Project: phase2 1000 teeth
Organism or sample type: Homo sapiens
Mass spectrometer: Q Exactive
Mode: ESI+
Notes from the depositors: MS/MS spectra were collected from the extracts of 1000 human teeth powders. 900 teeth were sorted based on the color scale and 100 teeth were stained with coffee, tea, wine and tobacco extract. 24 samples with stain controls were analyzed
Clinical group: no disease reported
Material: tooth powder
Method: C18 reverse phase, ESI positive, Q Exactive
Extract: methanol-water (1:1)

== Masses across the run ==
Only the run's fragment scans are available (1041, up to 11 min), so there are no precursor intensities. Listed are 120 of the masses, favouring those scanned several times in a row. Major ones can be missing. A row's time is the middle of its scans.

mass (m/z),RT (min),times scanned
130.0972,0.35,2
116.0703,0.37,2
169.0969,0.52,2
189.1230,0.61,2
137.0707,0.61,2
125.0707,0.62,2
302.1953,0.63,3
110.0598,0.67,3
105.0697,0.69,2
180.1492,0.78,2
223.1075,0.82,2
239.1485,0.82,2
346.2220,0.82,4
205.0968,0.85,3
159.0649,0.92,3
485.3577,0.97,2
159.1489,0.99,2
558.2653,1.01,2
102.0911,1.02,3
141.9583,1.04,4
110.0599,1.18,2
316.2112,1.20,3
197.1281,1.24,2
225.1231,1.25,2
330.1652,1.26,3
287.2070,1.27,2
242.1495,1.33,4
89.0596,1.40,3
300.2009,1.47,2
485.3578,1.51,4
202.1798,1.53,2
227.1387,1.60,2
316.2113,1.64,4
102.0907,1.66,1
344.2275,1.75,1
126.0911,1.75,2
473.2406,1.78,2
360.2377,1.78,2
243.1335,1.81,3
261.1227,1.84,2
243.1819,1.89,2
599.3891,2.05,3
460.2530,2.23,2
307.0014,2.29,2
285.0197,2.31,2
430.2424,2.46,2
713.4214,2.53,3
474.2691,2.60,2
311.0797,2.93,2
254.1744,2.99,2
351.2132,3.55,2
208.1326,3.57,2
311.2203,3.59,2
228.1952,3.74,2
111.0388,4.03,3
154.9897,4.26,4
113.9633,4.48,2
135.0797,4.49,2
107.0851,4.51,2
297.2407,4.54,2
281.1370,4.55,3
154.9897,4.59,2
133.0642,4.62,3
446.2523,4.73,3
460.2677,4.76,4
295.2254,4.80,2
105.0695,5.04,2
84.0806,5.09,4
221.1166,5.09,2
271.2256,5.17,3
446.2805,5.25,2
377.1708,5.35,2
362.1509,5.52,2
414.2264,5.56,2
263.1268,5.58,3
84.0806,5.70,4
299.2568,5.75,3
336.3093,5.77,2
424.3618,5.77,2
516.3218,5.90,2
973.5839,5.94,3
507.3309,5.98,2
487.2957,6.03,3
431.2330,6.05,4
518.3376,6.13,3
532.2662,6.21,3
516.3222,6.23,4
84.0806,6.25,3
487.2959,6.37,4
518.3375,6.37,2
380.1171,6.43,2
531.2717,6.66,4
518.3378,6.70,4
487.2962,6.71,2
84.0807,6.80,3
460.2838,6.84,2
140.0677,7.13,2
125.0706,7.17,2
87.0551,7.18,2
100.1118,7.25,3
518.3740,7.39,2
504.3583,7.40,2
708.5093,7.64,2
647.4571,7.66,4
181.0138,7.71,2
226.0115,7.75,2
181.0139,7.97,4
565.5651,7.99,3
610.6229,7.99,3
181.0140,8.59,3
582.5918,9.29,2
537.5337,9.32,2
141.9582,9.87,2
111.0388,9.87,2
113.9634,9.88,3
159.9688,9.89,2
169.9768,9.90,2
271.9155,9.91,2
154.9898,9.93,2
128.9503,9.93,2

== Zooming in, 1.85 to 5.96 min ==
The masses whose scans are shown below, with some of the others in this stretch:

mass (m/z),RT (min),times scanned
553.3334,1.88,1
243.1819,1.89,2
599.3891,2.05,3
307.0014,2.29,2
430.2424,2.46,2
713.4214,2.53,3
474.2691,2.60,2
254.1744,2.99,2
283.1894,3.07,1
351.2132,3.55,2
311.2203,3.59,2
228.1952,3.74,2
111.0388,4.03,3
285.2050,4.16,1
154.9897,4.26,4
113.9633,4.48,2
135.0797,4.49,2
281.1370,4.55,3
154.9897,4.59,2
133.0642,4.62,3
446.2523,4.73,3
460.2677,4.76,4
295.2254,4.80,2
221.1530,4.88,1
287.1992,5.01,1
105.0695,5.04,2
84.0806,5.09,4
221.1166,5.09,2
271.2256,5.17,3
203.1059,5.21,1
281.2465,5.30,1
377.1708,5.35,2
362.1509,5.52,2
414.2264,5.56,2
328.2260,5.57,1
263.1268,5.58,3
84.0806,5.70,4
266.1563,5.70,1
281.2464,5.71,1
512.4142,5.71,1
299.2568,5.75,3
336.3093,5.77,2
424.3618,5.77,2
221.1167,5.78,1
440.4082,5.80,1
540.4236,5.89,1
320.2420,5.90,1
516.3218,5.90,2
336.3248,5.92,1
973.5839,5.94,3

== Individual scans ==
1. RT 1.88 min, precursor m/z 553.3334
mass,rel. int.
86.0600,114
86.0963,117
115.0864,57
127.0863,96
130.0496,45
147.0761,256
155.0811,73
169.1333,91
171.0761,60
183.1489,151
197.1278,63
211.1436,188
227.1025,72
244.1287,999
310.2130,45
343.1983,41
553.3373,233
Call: Ion C26H45N6O7+, likely [M+H]+ of C26H44N6O7; structure open.
Ranked candidates for C26H44N6O7 [M+H]+: CC(C)CC(N)C(=O)N1CCCC1C(=O)NC(C(=O)N1CCCC1C(=O)NC(CCC(N)=O)C(=O)O)C(C)C 54% | not listed 46%
Annotated peaks: m/z 553.3373 C26H45N6O7+ precursor | m/z 310.2130 C16H28N3O3+ | m/z 244.1287 C10H18N3O4+ | m/z 211.1436 C11H19N2O2+ | m/z 197.1278 C10H17N2O2+ | m/z 183.1489 C10H19N2O+ | m/z 171.0761 C7H11N2O3+ | m/z 169.1333 C9H17N2O+ | m/z 155.0811 C7H11N2O2+ | m/z 147.0761 C5H11N2O3+ | m/z 130.0496 C5H8NO3+ | m/z 127.0863 C6H11N2O+ | m/z 115.0864 C5H11N2O+ | m/z 86.0963 C5H12N+ | m/z 86.0600 C4H8NO+

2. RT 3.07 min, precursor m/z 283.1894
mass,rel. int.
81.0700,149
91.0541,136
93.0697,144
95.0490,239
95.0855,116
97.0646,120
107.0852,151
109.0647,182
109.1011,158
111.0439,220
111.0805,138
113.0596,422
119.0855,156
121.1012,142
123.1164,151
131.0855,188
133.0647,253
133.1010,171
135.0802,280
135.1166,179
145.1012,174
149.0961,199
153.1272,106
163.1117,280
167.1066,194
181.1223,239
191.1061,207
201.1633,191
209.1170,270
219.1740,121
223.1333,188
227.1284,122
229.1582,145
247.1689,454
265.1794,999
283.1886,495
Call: The ion is C16H27O4+.
Annotated peaks: m/z 283.1886 C16H27O4+ precursor | m/z 265.1794 C16H25O3+ (H2O lost) | m/z 247.1689 C16H23O2+ (2 H2O lost) | m/z 229.1582 C16H21O+ (3 H2O lost) | m/z 227.1284 C12H19O4+ (C4H8 lost) | m/z 223.1333 C13H19O3+ (C3H8O lost) | m/z 219.1740 C15H23O+ (CH2O2 + H2O lost) | m/z 209.1170 C12H17O3+ (C4H10O lost) | m/z 201.1633 C15H21+ | m/z 181.1223 C11H17O2+ (C5H10O2 lost) | m/z 167.1066 C10H15O2+ (C6H12O2 lost) | m/z 163.1117 C11H15O+ (C5H12O3 lost) | m/z 153.1272 C10H17O+ (C6H10O3 lost) | m/z 149.0961 C10H13O+ (C6H14O3 lost) | m/z 145.1012 C11H13+ | m/z 135.1166 C10H15+ (C6H12O4 lost) | m/z 135.0802 C9H11O+ (C7H16O3 lost) | m/z 133.1010 C10H13+ (C6H14O4 lost) | m/z 133.0647 C9H9O+ | m/z 131.0855 C10H11+ | m/z 123.1164 C9H15+ (C7H12O4 lost) | m/z 121.1012 C9H13+ (C7H14O4 lost) | m/z 119.0855 C9H11+ (C7H16O4 lost) | m/z 113.0596 C6H9O2+ (C10H18O2 lost) | m/z 111.0805 C7H11O+ (C9H16O3 lost) | m/z 111.0439 C6H7O2+ (C10H20O2 lost) | m/z 109.1011 C8H13+ (C8H14O4 lost) | m/z 109.0647 C7H9O+ (C9H18O3 lost) | m/z 107.0852 C8H11+ (C8H16O4 lost) | m/z 97.0646 C6H9O+ (C10H18O3 lost) | m/z 95.0855 C7H11+ (C9H16O4 lost) | m/z 95.0490 C6H7O+ (C10H20O3 lost) | m/z 93.0697 C7H9+ (C9H18O4 lost) | m/z 91.0541 C7H7+ (C9H20O4 lost) | m/z 81.0700 C6H9+

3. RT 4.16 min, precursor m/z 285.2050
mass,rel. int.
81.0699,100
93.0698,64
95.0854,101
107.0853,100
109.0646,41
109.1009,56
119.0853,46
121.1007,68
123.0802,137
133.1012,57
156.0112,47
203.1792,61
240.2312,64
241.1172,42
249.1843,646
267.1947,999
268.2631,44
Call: The ion is C16H29O4+.
Annotated peaks: m/z 267.1947 C16H27O3+ (H2O lost) | m/z 249.1843 C16H25O2+ (2 H2O lost) | m/z 203.1792 C15H23+ | m/z 133.1012 C10H13+ | m/z 123.0802 C8H11O+ (C8H18O3 lost) | m/z 121.1007 C9H13+ (C7H16O4 lost) | m/z 119.0853 C9H11+ | m/z 109.1009 C8H13+ (C8H16O4 lost) | m/z 109.0646 C7H9O+ (C9H20O3 lost) | m/z 107.0853 C8H11+ (C8H18O4 lost) | m/z 95.0854 C7H11+ (C9H18O4 lost) | m/z 93.0698 C7H9+ (C9H20O4 lost) | m/z 81.0699 C6H9+

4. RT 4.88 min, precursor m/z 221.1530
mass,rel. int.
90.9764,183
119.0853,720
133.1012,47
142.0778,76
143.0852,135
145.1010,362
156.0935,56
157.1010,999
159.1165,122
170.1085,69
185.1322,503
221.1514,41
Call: The ion is C14H21O2+.
Annotated peaks: m/z 221.1514 C14H21O2+ precursor | m/z 185.1322 C14H17+ (2 H2O lost) | m/z 159.1165 C12H15+ (C2H6O2 lost) | m/z 157.1010 C12H13+ | m/z 145.1010 C11H13+ (C3H8O2 lost) | m/z 143.0852 C11H11+ | m/z 133.1012 C10H13+ (C4H8O2 lost) | m/z 119.0853 C9H11+ (C5H10O2 lost)

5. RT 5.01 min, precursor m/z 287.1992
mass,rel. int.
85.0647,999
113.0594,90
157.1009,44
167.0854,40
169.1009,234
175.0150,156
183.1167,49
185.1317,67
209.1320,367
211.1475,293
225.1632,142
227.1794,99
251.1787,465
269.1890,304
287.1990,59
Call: The ion is C19H27O2+.
Annotated peaks: m/z 287.1990 C19H27O2+ precursor | m/z 269.1890 C19H25O+ (H2O lost) | m/z 251.1787 C19H23+ (2 H2O lost) | m/z 227.1794 C17H23+ (C2H4O2 lost) | m/z 225.1632 C17H21+ (C2H6O2 lost) | m/z 211.1475 C16H19+ (C3H8O2 lost) | m/z 209.1320 C16H17+ | m/z 185.1317 C14H17+ (C5H10O2 lost) | m/z 183.1167 C14H15+ (C5H12O2 lost) | m/z 169.1009 C13H13+ (C6H14O2 lost) | m/z 157.1009 C12H13+ (C7H14O2 lost) | m/z 113.0594 C6H9O2+ (C13H18 lost) | m/z 85.0647 C5H9O+

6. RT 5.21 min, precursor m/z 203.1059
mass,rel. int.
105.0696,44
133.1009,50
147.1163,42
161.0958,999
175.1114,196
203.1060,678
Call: The ion is C13H15O2+.
Annotated peaks: m/z 203.1060 C13H15O2+ precursor | m/z 175.1114 C12H15O+ (CO lost) | m/z 161.0958 C11H13O+ (C2H2O lost) | m/z 147.1163 C11H15+ (C2O2 lost) | m/z 133.1009 C10H13+ (C3H2O2 lost) | m/z 105.0696 C8H9+ (C5H6O2 lost)

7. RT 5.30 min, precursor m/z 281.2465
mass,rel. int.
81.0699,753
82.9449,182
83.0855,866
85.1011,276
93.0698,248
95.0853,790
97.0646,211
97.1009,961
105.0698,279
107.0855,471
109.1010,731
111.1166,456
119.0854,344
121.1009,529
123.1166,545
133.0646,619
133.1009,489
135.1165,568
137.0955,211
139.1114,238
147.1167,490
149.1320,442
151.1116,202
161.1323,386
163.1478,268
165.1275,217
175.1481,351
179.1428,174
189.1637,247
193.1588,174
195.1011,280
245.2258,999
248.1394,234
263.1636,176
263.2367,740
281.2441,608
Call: FA 18:2, C18H32O2, [M+H]+ (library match).
Annotated peaks: m/z 281.2441 C18H33O2+ precursor | m/z 263.2367 C18H31O+ (H2O lost) | m/z 245.2258 C18H29+ (2 H2O lost) | m/z 193.1588 C13H21O+ (C5H12O lost) | m/z 179.1428 C12H19O+ (C6H14O lost) | m/z 165.1275 C11H17O+ (C7H16O lost) | m/z 163.1478 C12H19+ (C6H14O2 lost) | m/z 151.1116 C10H15O+ (C8H18O lost) | m/z 149.1320 C11H17+ (C7H16O2 lost) | m/z 147.1167 C11H15+ | m/z 139.1114 C9H15O+ (C9H18O lost) | m/z 137.0955 C9H13O+ (C9H20O lost) | m/z 135.1165 C10H15+ (C8H18O2 lost) | m/z 133.1009 C10H13+ | m/z 123.1166 C9H15+ (C9H18O2 lost) | m/z 121.1009 C9H13+ (C9H20O2 lost) | m/z 119.0854 C9H11+ | m/z 111.1166 C8H15+ (C10H18O2 lost) | m/z 109.1010 C8H13+ (C10H20O2 lost) | m/z 107.0855 C8H11+ (C10H22O2 lost) | m/z 105.0698 C8H9+ | m/z 97.1009 C7H13+ (C11H20O2 lost) | m/z 97.0646 C6H9O+ (C12H24O lost) | m/z 95.0853 C7H11+ (C11H22O2 lost) | m/z 93.0698 C7H9+ (C11H24O2 lost) | m/z 85.1011 C6H13+ (C12H20O2 lost) | m/z 83.0855 C6H11+ (C12H22O2 lost) | m/z 81.0699 C6H9+

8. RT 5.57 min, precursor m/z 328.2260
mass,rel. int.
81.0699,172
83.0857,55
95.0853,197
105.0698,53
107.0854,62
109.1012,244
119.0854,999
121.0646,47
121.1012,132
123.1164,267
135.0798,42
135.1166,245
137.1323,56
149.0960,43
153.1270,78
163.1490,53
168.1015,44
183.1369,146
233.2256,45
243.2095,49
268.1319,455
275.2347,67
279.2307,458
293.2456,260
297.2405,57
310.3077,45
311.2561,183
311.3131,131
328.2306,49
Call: Tentative composition C21H30NO2+.
Annotated peaks: m/z 243.2095 C18H27+ (C3H3NO2 lost) | m/z 183.1369 C11H19O2+ (C10H11N lost) | m/z 168.1015 C9H14NO2+ (C12H16 lost) | m/z 153.1270 C10H17O+ (C11H13NO lost) | m/z 149.0960 C10H13O+ (C11H17NO lost) | m/z 137.1323 C10H17+ (C11H13NO2 lost) | m/z 135.1166 C10H15+ (C11H15NO2 lost) | m/z 135.0798 C9H11O+ (C12H19NO lost) | m/z 123.1164 C9H15+ | m/z 121.1012 C9H13+ | m/z 121.0646 C8H9O+ | m/z 119.0854 C9H11+ | m/z 109.1012 C8H13+ | m/z 107.0854 C8H11+ | m/z 105.0698 C8H9+ | m/z 95.0853 C7H11+ | m/z 83.0857 C6H11+ | m/z 81.0699 C6H9+

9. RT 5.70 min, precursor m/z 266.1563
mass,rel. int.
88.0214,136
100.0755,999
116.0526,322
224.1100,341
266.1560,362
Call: Ion C15H24NOS+, likely [M+H]+ of C15H23NOS; structure open.
Annotated peaks: m/z 266.1560 C15H24NOS+ precursor | m/z 224.1100 C12H18NOS+ (C3H6 lost) | m/z 116.0526 C5H10NS+ (C10H14O lost) | m/z 100.0755 C5H10NO+ (C10H14S lost) | m/z 88.0214 C3H6NS+ (C12H18O lost)

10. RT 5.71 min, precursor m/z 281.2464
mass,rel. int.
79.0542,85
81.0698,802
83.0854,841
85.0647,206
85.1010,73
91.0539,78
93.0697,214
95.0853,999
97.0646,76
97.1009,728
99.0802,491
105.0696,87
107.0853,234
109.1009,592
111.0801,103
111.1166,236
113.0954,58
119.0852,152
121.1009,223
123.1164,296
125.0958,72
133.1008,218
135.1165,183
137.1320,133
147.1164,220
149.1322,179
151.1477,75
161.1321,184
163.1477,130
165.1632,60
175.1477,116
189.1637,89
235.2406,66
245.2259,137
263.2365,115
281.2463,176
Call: The ion is C18H33O2+.
Annotated peaks: m/z 281.2463 C18H33O2+ precursor | m/z 263.2365 C18H31O+ (H2O lost) | m/z 245.2259 C18H29+ (2 H2O lost) | m/z 235.2406 C17H31+ (CH2O2 lost) | m/z 165.1632 C12H21+ (C6H12O2 lost) | m/z 163.1477 C12H19+ (C6H14O2 lost) | m/z 151.1477 C11H19+ (C7H14O2 lost) | m/z 149.1322 C11H17+ (C7H16O2 lost) | m/z 147.1164 C11H15+ | m/z 137.1320 C10H17+ (C8H16O2 lost) | m/z 135.1165 C10H15+ (C8H18O2 lost) | m/z 133.1008 C10H13+ | m/z 125.0958 C8H13O+ (C10H20O lost) | m/z 123.1164 C9H15+ (C9H18O2 lost) | m/z 121.1009 C9H13+ (C9H20O2 lost) | m/z 119.0852 C9H11+ | m/z 113.0954 C7H13O+ (C11H20O lost) | m/z 111.1166 C8H15+ (C10H18O2 lost) | m/z 111.0801 C7H11O+ (C11H22O lost) | m/z 109.1009 C8H13+ (C10H20O2 lost) | m/z 107.0853 C8H11+ (C10H22O2 lost) | m/z 105.0696 C8H9+ | m/z 99.0802 C6H11O+ (C12H22O lost) | m/z 97.1009 C7H13+ (C11H20O2 lost) | m/z 97.0646 C6H9O+ (C12H24O lost) | m/z 95.0853 C7H11+ (C11H22O2 lost) | m/z 93.0697 C7H9+ (C11H24O2 lost) | m/z 91.0539 C7H7+ | m/z 85.1010 C6H13+ (C12H20O2 lost) | m/z 85.0647 C5H9O+ (C13H24O lost) | m/z 83.0854 C6H11+ (C12H22O2 lost) | m/z 81.0698 C6H9+ | m/z 79.0542 C6H7+

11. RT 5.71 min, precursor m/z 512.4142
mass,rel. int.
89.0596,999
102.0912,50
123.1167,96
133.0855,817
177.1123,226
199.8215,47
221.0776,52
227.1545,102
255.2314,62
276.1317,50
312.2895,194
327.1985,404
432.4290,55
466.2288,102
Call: Ion C26H58NO8+, likely [M+NH4]+ of C26H54O8; structure open.
Annotated peaks: m/z 255.2314 C16H31O2+ | m/z 177.1123 C8H17O4+ | m/z 133.0855 C6H13O3+ | m/z 123.1167 C9H15+ | m/z 89.0596 C4H9O2+

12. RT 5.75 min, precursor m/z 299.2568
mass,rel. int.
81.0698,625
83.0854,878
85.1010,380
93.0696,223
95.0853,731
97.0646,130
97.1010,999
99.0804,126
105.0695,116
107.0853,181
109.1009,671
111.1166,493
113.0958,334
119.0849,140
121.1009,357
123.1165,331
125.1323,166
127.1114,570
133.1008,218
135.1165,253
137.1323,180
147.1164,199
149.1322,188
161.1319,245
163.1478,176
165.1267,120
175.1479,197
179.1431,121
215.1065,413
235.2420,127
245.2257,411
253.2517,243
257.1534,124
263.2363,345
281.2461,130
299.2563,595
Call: The ion is C18H35O3+.
Annotated peaks: m/z 299.2563 C18H35O3+ precursor | m/z 281.2461 C18H33O2+ (H2O lost) | m/z 263.2363 C18H31O+ (2 H2O lost) | m/z 253.2517 C17H33O+ (CH2O2 lost) | m/z 245.2257 C18H29+ (3 H2O lost) | m/z 235.2420 C17H31+ (CH2O2 + H2O lost) | m/z 163.1478 C12H19+ | m/z 161.1319 C12H17+ | m/z 149.1322 C11H17+ | m/z 147.1164 C11H15+ | m/z 137.1323 C10H17+ (C8H18O3 lost) | m/z 135.1165 C10H15+ | m/z 133.1008 C10H13+ | m/z 127.1114 C8H15O+ (C10H20O2 lost) | m/z 125.1323 C9H17+ (C9H18O3 lost) | m/z 123.1165 C9H15+ (C9H20O3 lost) | m/z 121.1009 C9H13+ | m/z 119.0849 C9H11+ | m/z 113.0958 C7H13O+ (C11H22O2 lost) | m/z 111.1166 C8H15+ (C10H20O3 lost) | m/z 109.1009 C8H13+ (C10H22O3 lost) | m/z 107.0853 C8H11+ | m/z 105.0695 C8H9+ | m/z 99.0804 C6H11O+ | m/z 97.1010 C7H13+ | m/z 97.0646 C6H9O+ | m/z 95.0853 C7H11+ | m/z 93.0696 C7H9+ | m/z 85.1010 C6H13+ | m/z 83.0854 C6H11+ | m/z 81.0698 C6H9+

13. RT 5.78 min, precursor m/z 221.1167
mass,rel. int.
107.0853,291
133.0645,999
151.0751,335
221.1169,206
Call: The ion is C13H17O3+.
Annotated peaks: m/z 221.1169 C13H17O3+ precursor | m/z 151.0751 C9H11O2+ (C4H6O lost) | m/z 133.0645 C9H9O+ (C4H8O2 lost) | m/z 107.0853 C8H11+ (C5H6O3 lost)

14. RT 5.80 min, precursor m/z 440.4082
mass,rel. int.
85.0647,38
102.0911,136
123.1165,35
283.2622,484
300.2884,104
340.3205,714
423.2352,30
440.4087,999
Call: Ion C27H54NO3+, likely [M+H]+ of C27H53NO3; structure open.
Ranked candidates for C27H53NO3 [M+H]+: CCCCCCCCCCCCCCCC(=O)OCCN1C(C)(C)CC(O)CC1(C)C (in silico) 20% | not listed 80%
Annotated peaks: m/z 440.4087 C27H54NO3+ precursor | m/z 340.3205 C21H42NO2+ (C6H12O lost) | m/z 300.2884 C18H38NO2+ (C9H16O lost) | m/z 283.2622 C18H35O2+ (C9H19NO lost) | m/z 123.1165 C9H15+ | m/z 102.0911 C5H12NO+ | m/z 85.0647 C5H9O+

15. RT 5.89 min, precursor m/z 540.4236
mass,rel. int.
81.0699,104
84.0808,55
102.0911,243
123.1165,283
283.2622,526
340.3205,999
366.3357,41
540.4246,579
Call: Ion C31H58NO6+, likely [M+H]+ of C31H57NO6; structure open.
Ranked candidates for C31H57NO6 [M+H]+: CCCCCCCCCCCCCCCC(=O)OCCN1C(C)(C)CC(OC(=O)CCC(=O)O)CC1(C)C (in silico) 23% | not listed 77%
Annotated peaks: m/z 540.4246 C31H58NO6+ precursor | m/z 366.3357 C23H44NO2+ (C8H14O4 lost) | m/z 340.3205 C21H42NO2+ | m/z 283.2622 C18H35O2+ | m/z 123.1165 C9H15+ | m/z 102.0911 C5H12NO+ | m/z 84.0808 C5H10N+ | m/z 81.0699 C6H9+

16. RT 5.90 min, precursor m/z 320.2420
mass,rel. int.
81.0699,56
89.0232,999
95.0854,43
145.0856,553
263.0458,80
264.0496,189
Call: Ion C16H34NO5+, likely [M+NH4]+ of C16H30O5; structure open.
Annotated peaks: m/z 145.0856 C7H13O3+ (C9H21NO2 lost) | m/z 95.0854 C7H11+ | m/z 89.0232 C3H5O3+ | m/z 81.0699 C6H9+

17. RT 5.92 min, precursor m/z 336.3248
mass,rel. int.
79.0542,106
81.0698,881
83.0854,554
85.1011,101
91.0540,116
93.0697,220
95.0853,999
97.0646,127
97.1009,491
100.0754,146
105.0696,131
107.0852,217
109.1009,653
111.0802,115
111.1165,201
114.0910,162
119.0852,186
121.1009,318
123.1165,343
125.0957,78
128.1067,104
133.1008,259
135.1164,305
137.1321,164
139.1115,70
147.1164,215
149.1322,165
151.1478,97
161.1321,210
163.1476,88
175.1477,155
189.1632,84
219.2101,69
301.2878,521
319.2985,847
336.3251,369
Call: Ion C22H42NO+, likely [M+H]+ of C22H41NO; structure open.
Annotated peaks: m/z 336.3251 C22H42NO+ precursor | m/z 319.2985 C22H39O+ (NH3 lost) | m/z 301.2878 C22H37+ (H2O + NH3 lost) | m/z 219.2101 C16H27+ (C6H15NO lost) | m/z 175.1477 C13H19+ | m/z 163.1476 C12H19+ (C10H23NO lost) | m/z 161.1321 C12H17+ | m/z 151.1478 C11H19+ (C11H23NO lost) | m/z 149.1322 C11H17+ (C11H25NO lost) | m/z 147.1164 C11H15+ | m/z 139.1115 C9H15O+ (C13H27N lost) | m/z 137.1321 C10H17+ (C12H25NO lost) | m/z 135.1164 C10H15+ | m/z 133.1008 C10H13+ | m/z 128.1067 C7H14NO+ | m/z 125.0957 C8H13O+ | m/z 123.1165 C9H15+ | m/z 121.1009 C9H13+ | m/z 119.0852 C9H11+ | m/z 114.0910 C6H12NO+ | m/z 111.1165 C8H15+ | m/z 111.0802 C7H11O+ | m/z 109.1009 C8H13+ | m/z 107.0852 C8H11+ | m/z 105.0696 C8H9+ | m/z 100.0754 C5H10NO+ | m/z 97.1009 C7H13+ | m/z 97.0646 C6H9O+ | m/z 95.0853 C7H11+ | m/z 93.0697 C7H9+ | m/z 91.0540 C7H7+ | m/z 85.1011 C6H13+ | m/z 83.0854 C6H11+ | m/z 81.0698 C6H9+ | m/z 79.0542 C6H7+

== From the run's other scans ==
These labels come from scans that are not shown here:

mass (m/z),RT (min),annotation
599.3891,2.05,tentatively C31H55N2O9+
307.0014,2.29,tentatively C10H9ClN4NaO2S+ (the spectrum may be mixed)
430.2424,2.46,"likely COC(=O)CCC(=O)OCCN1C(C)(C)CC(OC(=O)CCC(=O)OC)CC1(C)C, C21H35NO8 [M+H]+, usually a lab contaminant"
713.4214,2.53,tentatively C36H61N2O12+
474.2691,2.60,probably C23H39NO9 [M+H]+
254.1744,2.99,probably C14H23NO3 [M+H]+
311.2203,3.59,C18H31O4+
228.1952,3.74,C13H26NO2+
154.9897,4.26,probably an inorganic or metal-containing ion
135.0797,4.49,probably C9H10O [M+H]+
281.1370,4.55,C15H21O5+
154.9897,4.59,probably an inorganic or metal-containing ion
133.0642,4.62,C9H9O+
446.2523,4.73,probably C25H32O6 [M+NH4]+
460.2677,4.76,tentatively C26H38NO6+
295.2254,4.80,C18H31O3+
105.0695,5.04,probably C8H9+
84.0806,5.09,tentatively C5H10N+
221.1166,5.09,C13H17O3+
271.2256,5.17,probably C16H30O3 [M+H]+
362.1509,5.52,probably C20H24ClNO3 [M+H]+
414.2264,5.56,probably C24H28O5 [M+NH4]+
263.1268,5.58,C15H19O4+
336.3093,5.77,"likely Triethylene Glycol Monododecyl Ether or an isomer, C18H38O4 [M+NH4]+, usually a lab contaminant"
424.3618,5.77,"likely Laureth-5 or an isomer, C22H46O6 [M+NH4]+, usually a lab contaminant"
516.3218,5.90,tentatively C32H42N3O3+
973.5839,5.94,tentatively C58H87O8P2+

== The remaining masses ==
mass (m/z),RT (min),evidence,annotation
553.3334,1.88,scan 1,probably C26H44N6O7 [M+H]+
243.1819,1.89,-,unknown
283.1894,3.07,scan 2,C16H27O4+
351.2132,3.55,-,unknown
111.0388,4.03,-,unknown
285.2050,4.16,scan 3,C16H29O4+
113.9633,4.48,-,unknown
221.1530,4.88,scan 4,C14H21O2+
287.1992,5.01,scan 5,C19H27O2+
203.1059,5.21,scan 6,C13H15O2+
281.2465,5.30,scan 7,"putatively FA 18:2, C18H32O2 [M+H]+"
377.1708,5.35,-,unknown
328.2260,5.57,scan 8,tentatively C21H30NO2+
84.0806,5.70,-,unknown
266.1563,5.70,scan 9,probably C15H23NOS [M+H]+
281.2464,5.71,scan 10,C18H33O2+
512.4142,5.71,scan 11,"probably C26H54O8 [M+NH4]+, in a PEG-type series, so probably a contaminant"
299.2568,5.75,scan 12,C18H35O3+
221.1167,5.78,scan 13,C13H17O3+
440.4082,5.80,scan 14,probably C27H53NO3 [M+H]+
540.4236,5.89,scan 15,probably C31H57NO6 [M+H]+
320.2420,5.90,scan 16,probably C16H30O5 [M+NH4]+
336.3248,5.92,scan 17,probably C22H41NO [M+H]+